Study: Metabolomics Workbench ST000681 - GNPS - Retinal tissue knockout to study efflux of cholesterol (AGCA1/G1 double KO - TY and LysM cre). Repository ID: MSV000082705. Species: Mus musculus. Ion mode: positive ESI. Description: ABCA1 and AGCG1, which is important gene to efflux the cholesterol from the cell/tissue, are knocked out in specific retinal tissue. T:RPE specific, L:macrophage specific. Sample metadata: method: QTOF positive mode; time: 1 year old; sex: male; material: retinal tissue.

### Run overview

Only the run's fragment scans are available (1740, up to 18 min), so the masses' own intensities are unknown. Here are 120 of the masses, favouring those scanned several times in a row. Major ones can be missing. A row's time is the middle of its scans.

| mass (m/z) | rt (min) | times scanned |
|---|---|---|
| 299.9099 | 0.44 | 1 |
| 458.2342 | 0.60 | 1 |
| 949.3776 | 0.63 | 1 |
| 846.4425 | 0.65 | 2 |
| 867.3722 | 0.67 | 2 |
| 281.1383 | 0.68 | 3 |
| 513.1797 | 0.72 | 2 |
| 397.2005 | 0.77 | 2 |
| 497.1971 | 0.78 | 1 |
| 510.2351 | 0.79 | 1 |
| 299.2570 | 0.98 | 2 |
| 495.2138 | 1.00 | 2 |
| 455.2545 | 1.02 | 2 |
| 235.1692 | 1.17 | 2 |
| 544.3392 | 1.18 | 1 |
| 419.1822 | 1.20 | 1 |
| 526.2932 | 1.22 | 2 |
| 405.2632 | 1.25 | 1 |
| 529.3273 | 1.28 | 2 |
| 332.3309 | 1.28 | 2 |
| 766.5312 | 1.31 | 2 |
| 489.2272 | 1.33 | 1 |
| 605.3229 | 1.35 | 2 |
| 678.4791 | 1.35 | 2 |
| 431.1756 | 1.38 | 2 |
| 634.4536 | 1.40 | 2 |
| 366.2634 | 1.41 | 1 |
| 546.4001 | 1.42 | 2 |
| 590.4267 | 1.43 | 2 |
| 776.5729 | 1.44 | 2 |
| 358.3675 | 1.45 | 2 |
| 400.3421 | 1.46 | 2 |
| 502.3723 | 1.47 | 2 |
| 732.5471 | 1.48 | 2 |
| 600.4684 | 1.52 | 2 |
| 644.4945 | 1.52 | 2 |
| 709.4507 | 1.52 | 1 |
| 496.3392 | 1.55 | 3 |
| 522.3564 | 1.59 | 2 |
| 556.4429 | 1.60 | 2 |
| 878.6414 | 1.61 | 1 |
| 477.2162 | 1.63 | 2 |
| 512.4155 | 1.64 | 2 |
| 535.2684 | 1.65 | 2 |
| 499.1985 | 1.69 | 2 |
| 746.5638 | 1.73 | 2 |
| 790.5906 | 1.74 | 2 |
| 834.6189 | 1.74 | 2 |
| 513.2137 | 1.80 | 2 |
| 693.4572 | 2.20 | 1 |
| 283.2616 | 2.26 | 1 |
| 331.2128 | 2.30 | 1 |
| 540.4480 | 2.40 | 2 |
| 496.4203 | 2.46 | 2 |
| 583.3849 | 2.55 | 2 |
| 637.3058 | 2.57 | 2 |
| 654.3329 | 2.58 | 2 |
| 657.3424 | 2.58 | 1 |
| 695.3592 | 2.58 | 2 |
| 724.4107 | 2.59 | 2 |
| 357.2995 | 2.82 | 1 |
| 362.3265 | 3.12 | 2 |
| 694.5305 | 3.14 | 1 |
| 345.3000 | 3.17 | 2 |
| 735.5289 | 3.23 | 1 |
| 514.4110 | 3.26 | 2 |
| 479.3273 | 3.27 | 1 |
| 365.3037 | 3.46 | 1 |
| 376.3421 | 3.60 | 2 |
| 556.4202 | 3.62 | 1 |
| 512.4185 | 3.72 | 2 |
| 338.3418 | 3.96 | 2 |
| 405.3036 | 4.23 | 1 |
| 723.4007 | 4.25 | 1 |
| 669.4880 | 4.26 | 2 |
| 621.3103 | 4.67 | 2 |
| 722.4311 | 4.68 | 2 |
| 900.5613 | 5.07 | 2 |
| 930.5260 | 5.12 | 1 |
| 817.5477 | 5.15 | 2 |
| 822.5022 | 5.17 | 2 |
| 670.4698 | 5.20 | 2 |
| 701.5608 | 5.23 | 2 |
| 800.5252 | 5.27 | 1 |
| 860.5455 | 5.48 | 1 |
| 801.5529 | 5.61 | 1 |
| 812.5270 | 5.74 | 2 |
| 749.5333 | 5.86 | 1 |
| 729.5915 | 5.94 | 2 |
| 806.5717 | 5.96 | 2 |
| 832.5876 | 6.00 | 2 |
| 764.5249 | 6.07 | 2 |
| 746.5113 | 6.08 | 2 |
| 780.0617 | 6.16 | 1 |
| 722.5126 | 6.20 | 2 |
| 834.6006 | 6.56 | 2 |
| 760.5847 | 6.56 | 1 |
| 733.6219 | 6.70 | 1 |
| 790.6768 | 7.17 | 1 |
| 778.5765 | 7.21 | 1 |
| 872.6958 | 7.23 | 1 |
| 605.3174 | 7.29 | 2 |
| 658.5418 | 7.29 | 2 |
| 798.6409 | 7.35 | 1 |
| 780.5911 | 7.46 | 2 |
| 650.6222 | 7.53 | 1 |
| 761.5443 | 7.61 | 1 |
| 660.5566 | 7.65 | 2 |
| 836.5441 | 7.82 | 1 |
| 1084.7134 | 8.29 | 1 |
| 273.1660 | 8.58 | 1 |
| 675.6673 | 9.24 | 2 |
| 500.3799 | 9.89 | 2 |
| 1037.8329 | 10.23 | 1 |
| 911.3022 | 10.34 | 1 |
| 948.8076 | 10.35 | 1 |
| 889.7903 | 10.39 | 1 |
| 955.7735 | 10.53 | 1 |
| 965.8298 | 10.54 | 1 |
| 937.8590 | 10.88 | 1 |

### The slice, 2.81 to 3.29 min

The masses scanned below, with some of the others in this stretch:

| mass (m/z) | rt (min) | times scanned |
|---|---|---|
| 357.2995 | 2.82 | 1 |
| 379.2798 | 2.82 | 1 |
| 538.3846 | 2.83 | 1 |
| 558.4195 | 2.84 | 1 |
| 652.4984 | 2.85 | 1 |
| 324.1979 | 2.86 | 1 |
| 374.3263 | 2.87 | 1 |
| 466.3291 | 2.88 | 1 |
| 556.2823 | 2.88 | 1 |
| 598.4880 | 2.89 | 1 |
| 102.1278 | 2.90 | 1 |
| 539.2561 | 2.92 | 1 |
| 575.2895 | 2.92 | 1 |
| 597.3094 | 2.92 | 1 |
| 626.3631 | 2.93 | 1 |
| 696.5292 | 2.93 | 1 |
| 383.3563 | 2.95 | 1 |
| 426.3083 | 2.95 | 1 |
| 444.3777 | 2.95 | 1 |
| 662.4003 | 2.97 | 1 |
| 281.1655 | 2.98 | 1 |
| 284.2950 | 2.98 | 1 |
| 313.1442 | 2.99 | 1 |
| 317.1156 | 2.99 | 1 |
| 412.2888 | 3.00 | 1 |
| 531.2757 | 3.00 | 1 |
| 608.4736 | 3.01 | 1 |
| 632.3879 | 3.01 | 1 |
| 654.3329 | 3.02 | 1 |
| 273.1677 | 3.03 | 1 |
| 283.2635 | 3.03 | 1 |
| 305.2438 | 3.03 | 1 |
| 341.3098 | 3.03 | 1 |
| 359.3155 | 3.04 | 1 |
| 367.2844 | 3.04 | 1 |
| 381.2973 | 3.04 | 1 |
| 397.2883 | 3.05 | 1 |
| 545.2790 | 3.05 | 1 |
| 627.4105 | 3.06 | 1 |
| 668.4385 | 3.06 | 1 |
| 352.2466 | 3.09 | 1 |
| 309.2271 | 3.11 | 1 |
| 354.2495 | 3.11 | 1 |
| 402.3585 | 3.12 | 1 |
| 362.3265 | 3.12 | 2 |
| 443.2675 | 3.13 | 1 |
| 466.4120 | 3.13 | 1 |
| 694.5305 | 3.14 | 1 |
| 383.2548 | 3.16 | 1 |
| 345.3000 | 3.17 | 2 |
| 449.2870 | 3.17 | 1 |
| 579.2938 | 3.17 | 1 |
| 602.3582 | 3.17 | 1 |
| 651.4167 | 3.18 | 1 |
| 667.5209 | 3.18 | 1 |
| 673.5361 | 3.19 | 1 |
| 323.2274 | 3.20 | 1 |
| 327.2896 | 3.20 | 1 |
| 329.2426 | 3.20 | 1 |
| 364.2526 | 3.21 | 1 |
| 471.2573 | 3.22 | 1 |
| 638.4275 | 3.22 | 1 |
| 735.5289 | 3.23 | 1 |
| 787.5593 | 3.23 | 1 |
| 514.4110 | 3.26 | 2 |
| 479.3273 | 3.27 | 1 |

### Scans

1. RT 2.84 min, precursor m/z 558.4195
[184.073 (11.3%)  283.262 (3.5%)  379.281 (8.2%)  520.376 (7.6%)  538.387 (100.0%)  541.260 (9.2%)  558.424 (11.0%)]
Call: Formula candidates: C34H56NO5+ 0.11. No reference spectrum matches.

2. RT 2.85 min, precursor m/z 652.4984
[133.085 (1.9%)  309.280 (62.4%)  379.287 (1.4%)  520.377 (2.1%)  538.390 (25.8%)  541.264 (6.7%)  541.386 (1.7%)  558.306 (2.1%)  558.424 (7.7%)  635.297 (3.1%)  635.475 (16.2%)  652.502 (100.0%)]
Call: Formula candidates: C41H66NO5+ 0.12. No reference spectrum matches.

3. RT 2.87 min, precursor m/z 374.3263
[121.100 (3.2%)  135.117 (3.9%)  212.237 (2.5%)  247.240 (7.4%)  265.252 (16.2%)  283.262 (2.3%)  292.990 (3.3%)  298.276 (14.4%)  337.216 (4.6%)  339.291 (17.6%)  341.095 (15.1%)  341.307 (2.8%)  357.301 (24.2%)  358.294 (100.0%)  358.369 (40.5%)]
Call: Ion formula C21H44NO4+; adduct and structure open. Likely class: Glycerolipids.
Peak formulas, by exact mass: 265.252 C18H33O+; 339.291 C21H39O3+ (loss of H2O + NH3); 357.301 C21H41O4+ (loss of NH3); 358.294 C20H40NO4+ (loss of CH4)

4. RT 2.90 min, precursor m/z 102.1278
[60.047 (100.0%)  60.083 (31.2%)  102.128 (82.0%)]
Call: Best ion formula, uncertain: C6H16N+. Some main peaks are unassigned, so the spectrum may be mixed.

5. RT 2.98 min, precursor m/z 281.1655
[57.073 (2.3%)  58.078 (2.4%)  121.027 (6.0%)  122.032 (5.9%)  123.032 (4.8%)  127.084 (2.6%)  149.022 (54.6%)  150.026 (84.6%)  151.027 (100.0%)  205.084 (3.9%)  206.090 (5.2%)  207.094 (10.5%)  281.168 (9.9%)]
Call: Best ion formula, uncertain: C16H23O4+. The selected precursor is its M+2 isotope peak.

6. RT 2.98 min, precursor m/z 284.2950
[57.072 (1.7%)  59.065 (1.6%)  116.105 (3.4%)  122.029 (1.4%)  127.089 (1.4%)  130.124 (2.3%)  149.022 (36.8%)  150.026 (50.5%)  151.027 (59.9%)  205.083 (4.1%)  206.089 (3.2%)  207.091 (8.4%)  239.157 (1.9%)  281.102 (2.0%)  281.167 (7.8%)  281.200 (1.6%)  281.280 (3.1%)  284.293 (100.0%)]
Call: Best ion formula, uncertain: C18H38NO+. Some main peaks are unassigned, so the spectrum may be mixed.

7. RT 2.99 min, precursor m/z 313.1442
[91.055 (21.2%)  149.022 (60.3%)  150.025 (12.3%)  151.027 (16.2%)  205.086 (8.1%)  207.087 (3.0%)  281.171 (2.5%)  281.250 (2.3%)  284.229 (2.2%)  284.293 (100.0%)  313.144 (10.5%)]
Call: Ion formula C19H21O4+; adduct and structure open. A better scan would help confirm this. Some main peaks are unassigned, so the spectrum may be mixed.

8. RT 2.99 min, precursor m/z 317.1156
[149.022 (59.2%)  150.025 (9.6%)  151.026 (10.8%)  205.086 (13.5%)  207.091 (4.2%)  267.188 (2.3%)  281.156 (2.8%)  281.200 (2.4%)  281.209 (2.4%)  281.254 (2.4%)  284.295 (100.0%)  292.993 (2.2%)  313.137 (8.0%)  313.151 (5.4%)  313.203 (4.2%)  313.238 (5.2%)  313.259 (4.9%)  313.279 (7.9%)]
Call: Ion formula C16H22KO4+; adduct and structure open. A better scan would help confirm this. Some main peaks are unassigned, so the spectrum may be mixed.

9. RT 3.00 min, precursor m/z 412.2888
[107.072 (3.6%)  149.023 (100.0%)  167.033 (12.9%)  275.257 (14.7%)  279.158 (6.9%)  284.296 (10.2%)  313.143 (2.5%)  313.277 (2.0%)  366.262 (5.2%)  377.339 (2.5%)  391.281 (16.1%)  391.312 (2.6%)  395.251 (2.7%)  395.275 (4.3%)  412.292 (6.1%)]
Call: Formula candidates: C23H42NO3S+ 0.34. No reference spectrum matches.

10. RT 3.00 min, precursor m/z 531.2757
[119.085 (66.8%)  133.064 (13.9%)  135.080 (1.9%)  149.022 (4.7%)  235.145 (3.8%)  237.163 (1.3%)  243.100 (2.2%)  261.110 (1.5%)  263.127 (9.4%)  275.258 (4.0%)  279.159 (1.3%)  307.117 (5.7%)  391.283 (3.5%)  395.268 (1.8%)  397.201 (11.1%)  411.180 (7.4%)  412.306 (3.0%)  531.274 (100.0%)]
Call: Best ion formula, uncertain: C33H39O6+. Another ion of the same compound would help confirm this.
Peak formulas, by exact mass: 119.085 C9H11+; 133.064 C9H9O+; 263.127 C15H19O4+; 307.117 C16H19O6+; 397.201 C24H29O5+; 411.180 C24H27O6+; 531.274 precursor

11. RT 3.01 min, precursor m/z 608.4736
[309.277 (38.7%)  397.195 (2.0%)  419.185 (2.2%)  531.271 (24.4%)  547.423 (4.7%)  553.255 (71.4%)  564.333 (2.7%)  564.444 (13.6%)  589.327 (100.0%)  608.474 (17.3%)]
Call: Ion formula C32H66NO9+; adduct and structure open. A better scan would help confirm this. Some main peaks are unassigned, so the spectrum may be mixed.

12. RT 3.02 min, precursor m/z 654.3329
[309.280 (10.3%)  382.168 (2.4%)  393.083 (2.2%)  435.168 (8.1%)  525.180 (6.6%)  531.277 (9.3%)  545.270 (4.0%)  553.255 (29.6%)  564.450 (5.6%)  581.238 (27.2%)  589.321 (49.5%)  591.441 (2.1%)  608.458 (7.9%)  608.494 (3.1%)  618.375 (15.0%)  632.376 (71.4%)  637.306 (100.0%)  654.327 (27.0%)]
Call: Best ion formula, uncertain: C33H54NO8P2+. The call may need more than this one scan.

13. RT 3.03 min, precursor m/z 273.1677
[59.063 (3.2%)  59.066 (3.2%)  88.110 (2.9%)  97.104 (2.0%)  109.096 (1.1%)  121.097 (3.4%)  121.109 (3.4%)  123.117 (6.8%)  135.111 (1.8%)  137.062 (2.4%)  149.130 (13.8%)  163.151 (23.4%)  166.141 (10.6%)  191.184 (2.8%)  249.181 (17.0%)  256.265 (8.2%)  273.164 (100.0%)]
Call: By mass alone: 123.117 C9H15+, 121.097 C4H13N2O2+. No formula scored well. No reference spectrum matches.

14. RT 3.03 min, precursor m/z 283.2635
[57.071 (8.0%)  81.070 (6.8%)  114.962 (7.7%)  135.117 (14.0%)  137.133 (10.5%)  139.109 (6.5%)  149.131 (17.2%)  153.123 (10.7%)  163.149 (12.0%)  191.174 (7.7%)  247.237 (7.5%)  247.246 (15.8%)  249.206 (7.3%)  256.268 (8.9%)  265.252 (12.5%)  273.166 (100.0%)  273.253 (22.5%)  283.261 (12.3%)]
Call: Ion formula C18H35O2+; adduct and structure open. Some main peaks are unassigned, so the spectrum may be mixed.

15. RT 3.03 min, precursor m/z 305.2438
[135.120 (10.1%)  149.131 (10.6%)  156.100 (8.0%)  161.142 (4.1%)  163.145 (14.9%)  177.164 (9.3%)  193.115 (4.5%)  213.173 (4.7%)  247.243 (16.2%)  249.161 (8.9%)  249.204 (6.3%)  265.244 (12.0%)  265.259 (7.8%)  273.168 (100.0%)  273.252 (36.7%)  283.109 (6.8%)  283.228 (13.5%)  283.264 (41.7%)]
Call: Best ion formula, uncertain: C18H34NaO2+. Another ion of the same compound would help confirm this. Some main peaks are unassigned, so the spectrum may be mixed.

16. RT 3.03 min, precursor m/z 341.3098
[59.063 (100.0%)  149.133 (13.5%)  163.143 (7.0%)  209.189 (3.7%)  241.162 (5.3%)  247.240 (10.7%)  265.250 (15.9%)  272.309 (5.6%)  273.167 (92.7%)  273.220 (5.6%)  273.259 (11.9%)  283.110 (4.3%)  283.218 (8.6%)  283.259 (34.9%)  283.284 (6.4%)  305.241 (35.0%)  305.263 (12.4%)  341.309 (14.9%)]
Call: No formula scored well. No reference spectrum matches.

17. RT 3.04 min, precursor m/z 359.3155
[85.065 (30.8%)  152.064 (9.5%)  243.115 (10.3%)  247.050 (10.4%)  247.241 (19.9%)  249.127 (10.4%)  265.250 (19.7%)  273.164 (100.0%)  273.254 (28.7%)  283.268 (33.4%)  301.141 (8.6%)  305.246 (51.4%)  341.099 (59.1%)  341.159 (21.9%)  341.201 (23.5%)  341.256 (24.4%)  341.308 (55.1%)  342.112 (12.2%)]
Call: Best ion formula, uncertain: C21H43O4+. Some main peaks are unassigned, so the spectrum may be mixed.

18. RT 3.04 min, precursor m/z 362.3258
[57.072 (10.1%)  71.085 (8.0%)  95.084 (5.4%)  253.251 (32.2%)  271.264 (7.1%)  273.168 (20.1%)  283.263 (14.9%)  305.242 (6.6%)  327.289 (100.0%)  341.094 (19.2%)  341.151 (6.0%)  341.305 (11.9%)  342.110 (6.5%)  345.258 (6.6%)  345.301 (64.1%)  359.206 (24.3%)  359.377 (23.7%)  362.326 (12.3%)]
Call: Best ion formula, uncertain: C20H44NO4+.
Peak formulas, by exact mass: 71.085 C5H11+; 253.251 C17H33O+; 271.264 C17H35O2+ (loss of C3H9NO2); 283.263 C18H35O2+; 327.289 C20H39O3+ (loss of H2O + NH3); 345.301 C20H41O4+ (loss of NH3); 362.326 precursor

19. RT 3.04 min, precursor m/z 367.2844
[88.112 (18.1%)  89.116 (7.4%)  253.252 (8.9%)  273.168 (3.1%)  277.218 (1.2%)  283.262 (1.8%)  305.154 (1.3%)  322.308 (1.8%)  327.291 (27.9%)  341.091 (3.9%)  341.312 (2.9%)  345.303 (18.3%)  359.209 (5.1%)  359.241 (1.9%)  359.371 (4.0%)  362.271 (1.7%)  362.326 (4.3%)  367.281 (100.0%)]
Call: Best ion formula, uncertain: C20H40NaO4+. Another ion of the same compound would help confirm this.

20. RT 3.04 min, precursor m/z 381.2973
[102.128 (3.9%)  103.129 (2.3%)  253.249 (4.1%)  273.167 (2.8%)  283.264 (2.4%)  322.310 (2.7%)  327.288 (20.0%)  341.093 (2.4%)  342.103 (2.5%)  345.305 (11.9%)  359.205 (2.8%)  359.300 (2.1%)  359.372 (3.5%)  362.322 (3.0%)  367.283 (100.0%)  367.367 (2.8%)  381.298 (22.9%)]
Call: Best ion formula, uncertain: C21H42NaO4+. Another ion of the same compound would help confirm this.
Peak formulas, by exact mass: 327.288 C20H39O3+ (loss of CH3NaO); 367.283 C20H40NaO4+ (loss of CH2); 381.298 precursor

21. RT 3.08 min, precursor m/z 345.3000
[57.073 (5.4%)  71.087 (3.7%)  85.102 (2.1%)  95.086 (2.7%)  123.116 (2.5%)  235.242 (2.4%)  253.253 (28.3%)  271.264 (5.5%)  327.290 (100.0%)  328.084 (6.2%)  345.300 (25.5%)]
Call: Ion formula C20H41O4+; adduct and structure open. Likely class: Glycerolipids.
Peak formulas, by exact mass: 253.253 C17H33O+ (loss of C3H8O3); 271.264 C17H35O2+ (loss of C3H6O2); 327.290 C20H39O3+ (loss of H2O); 345.300 precursor

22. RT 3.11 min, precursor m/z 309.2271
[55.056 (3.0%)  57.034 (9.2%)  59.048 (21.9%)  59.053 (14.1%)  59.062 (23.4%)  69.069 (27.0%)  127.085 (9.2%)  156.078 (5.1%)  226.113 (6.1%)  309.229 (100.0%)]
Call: By mass alone: 69.069 C5H9+, 59.048 C3H7O+, 57.034 C3H5O+. No formula scored well. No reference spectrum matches.

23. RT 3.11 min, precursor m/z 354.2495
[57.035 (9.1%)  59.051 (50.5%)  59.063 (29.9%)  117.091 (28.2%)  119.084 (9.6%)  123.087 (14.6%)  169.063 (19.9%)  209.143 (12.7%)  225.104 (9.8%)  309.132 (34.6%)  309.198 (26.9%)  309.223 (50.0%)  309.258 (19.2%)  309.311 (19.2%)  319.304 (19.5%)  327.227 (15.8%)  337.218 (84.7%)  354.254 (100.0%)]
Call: No formula scored well. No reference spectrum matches.

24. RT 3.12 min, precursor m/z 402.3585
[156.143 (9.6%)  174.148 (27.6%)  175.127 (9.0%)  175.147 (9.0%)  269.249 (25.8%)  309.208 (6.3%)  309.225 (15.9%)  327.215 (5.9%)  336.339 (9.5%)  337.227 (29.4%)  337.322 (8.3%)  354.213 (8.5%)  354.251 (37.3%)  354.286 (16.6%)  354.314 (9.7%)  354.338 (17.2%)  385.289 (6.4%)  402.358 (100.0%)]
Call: No formula scored well. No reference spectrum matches.

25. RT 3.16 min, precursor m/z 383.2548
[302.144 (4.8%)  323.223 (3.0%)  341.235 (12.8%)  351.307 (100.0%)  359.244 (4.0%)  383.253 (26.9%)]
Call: Best ion formula, uncertain: C20H40KO4+. Another ion of the same compound would help confirm this. Some main peaks are unassigned, so the spectrum may be mixed.

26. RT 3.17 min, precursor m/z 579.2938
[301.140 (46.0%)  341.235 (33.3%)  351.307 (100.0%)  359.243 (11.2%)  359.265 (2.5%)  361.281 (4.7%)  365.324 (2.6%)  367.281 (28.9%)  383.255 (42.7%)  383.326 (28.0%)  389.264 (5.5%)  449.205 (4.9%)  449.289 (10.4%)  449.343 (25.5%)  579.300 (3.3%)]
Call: Best ion formula, uncertain: C32H44NaO8+. A better scan would help confirm this.
Chance of each structure for C16H22O4 [2M+Na]+: MEHP, CCCCC(CC)COC(=O)c1ccccc1C(=O)O, p=0.26; Dibutyl phthalate, CCCCOC(=O)c1ccccc1C(=O)OCCCC, p=0.15; Octyl hydrogen phthalate, CCCCCCCCOC(=O)c1ccccc1C(=O)O, p=0.12; Diisobutyl phthalate, CC(C)COC(=O)c1ccccc1C(=O)OCC(C)C, p=0.04; something else, p=0.43
Peak formulas, by exact mass: 301.140 C16H22NaO4+; 351.307 C26H39+; 359.243 C19H35O6+; 389.264 C22H38NaO4+

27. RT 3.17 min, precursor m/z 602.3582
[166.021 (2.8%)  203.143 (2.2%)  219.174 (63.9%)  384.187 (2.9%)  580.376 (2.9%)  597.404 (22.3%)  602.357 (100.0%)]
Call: [M+Na]+ of C34H49N3O5, probably Cn1c(=O)n(Cc2cc(C(C)(C)C)c(O)c(C(C)(C)C)c2)c(=O)n(Cc2cc(C(C)(C)C)c(O)c(C(C)(C)C)c2)c1=O. Likely class: Benzene and substituted derivatives.
Chance of each structure for C34H49N3O5 [M+Na]+: Cn1c(=O)n(Cc2cc(C(C)(C)C)c(O)c(C(C)(C)C)c2)c(=O)n(Cc2cc(C(C)(C)C)c(O)c(C(C)(C)C)c2)c1=O, p=0.77; something else, p=0.23
Peak formulas, by exact mass: 166.021 C4H5N3NaO3+; 219.174 C15H23O+ (*Cc1cc(C(C)(C)C)c(O)c(C(C)(C)C)c1); 384.187 C19H27N3NaO4+; 602.357 precursor

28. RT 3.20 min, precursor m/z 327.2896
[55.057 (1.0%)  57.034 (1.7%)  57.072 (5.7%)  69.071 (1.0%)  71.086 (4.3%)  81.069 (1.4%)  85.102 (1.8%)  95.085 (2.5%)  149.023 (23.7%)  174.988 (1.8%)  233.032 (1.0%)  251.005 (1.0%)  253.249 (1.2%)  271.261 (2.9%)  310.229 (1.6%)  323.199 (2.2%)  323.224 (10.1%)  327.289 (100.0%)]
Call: Best ion formula, uncertain: C20H39O3+.

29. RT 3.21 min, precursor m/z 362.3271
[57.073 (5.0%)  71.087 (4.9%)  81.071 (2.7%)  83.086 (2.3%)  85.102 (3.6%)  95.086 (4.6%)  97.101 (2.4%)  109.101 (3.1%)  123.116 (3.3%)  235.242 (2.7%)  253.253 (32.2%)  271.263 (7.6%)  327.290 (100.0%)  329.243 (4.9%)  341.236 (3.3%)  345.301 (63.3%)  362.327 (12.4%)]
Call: Probably MG 17:0, C20H40O4, as [M+NH4]+.
Peak formulas, by exact mass: 95.086 C7H11+; 253.253 C17H33O+; 271.263 C17H35O2+ (loss of C3H9NO2); 327.290 C20H39O3+ (loss of H2O + NH3); 345.301 C20H41O4+ (loss of NH3); 362.327 precursor

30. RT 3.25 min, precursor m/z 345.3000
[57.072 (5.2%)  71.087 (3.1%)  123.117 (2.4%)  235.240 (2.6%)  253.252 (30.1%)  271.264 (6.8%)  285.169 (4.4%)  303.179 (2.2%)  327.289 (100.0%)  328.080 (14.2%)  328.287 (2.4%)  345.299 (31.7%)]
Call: Appears at about the same time as scan 29, and together they fit one molecule, C20H40O4, as [M+NH4]+ there and [M+H]+ here. A weak lead: MG 17:0, C20H40O4, [M+H]+.
Peak formulas, by exact mass: 253.252 C17H33O+ (loss of C3H8O3); 271.264 C17H35O2+ (loss of C3H6O2); 327.289 C20H39O3+ (loss of H2O); 345.299 precursor

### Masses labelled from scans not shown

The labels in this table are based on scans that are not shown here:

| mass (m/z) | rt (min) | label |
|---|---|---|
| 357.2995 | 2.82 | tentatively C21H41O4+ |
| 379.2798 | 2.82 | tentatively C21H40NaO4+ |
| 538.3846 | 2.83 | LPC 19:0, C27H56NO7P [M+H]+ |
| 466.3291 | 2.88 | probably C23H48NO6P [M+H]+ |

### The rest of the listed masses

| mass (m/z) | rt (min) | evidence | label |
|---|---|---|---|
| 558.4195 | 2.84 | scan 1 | unassigned |
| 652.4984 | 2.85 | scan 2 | unassigned |
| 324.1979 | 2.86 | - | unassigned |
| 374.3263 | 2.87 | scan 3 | C21H44NO4+ |
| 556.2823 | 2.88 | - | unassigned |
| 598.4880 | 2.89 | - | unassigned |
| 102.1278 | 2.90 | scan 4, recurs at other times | tentatively C6H16N+ (the spectrum may be mixed) (perhaps background, or a peak's tail) |
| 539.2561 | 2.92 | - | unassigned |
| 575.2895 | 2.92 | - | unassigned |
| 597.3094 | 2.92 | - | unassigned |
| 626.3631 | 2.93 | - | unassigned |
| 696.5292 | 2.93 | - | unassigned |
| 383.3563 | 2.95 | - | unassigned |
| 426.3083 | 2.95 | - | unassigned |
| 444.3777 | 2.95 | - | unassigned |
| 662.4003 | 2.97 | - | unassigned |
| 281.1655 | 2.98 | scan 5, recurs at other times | perhaps an isotope peak of C16H23O4+ (perhaps background, or a peak's tail) |
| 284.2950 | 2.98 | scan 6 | tentatively C18H38NO+ (the spectrum may be mixed) |
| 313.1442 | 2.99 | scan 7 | probably C19H21O4+ (the spectrum may be mixed) |
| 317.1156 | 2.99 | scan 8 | probably C16H22KO4+ (the spectrum may be mixed) |
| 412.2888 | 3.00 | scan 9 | unassigned |
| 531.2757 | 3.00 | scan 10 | tentatively C33H39O6+ |
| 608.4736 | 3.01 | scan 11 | probably C32H66NO9+ (the spectrum may be mixed) |
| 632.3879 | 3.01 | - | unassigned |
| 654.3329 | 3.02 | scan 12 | tentatively C33H54NO8P2+ |
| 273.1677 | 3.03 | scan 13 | unassigned |
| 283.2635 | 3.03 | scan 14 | probably C18H35O2+ (the spectrum may be mixed) |
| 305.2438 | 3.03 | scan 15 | tentatively C18H34NaO2+ (the spectrum may be mixed) |
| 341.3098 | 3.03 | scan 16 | unassigned |
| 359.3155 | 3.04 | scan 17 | tentatively C21H43O4+ (the spectrum may be mixed) |
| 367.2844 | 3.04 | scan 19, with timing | probably [M+Na]+ of the molecule that gives 362.3265 (likely MG 17:0) |
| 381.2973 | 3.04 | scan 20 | tentatively C21H42NaO4+ |
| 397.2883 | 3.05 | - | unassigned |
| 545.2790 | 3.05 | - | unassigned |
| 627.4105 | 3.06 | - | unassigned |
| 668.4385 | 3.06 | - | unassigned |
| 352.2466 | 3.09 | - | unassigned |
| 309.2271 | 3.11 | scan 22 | unassigned |
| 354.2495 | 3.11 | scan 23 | unassigned |
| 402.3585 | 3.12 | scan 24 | unassigned |
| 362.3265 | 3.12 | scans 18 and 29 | likely MG 17:0, C20H40O4 [M+NH4]+ |
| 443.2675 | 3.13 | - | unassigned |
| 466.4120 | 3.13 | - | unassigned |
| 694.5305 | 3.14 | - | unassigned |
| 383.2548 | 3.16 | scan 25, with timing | probably [M+K]+ of the molecule that gives 362.3265 (likely MG 17:0) |
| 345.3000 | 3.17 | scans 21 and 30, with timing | probably [M+H]+ of the molecule that gives 362.3265 (likely MG 17:0) |
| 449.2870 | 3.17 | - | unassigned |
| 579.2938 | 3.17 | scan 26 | tentatively C32H44NaO8+ |
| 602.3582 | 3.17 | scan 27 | likely Cn1c(=O)n(Cc2cc(C(C)(C)C)c(O)c(C(C)(C)C)c2)c(=O)n(Cc2cc(C(C)(C)C)c(O)c(C(C)(C)C)c2)c1=O, C34H49N3O5 [M+Na]+, usually a lab contaminant |
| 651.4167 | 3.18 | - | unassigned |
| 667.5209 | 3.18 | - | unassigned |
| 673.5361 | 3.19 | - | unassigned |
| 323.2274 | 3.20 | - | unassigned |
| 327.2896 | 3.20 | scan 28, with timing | probably [M+H-H2O]+ of the molecule that gives 362.3265 (likely MG 17:0) |
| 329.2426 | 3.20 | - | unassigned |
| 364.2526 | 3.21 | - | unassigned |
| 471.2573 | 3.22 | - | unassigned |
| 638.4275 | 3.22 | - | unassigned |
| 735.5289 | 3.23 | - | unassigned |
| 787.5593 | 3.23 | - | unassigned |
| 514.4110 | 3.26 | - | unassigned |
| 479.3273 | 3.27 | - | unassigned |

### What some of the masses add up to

- At 3.12 min, 5 masses probably come from one molecule, likely MG 17:0 (C20H40O4): 362.3265 [M+NH4]+, 345.3000 [M+H]+, 367.2844 [M+Na]+, 383.2548 [M+K]+ and 327.2896 [M+H-H2O]+.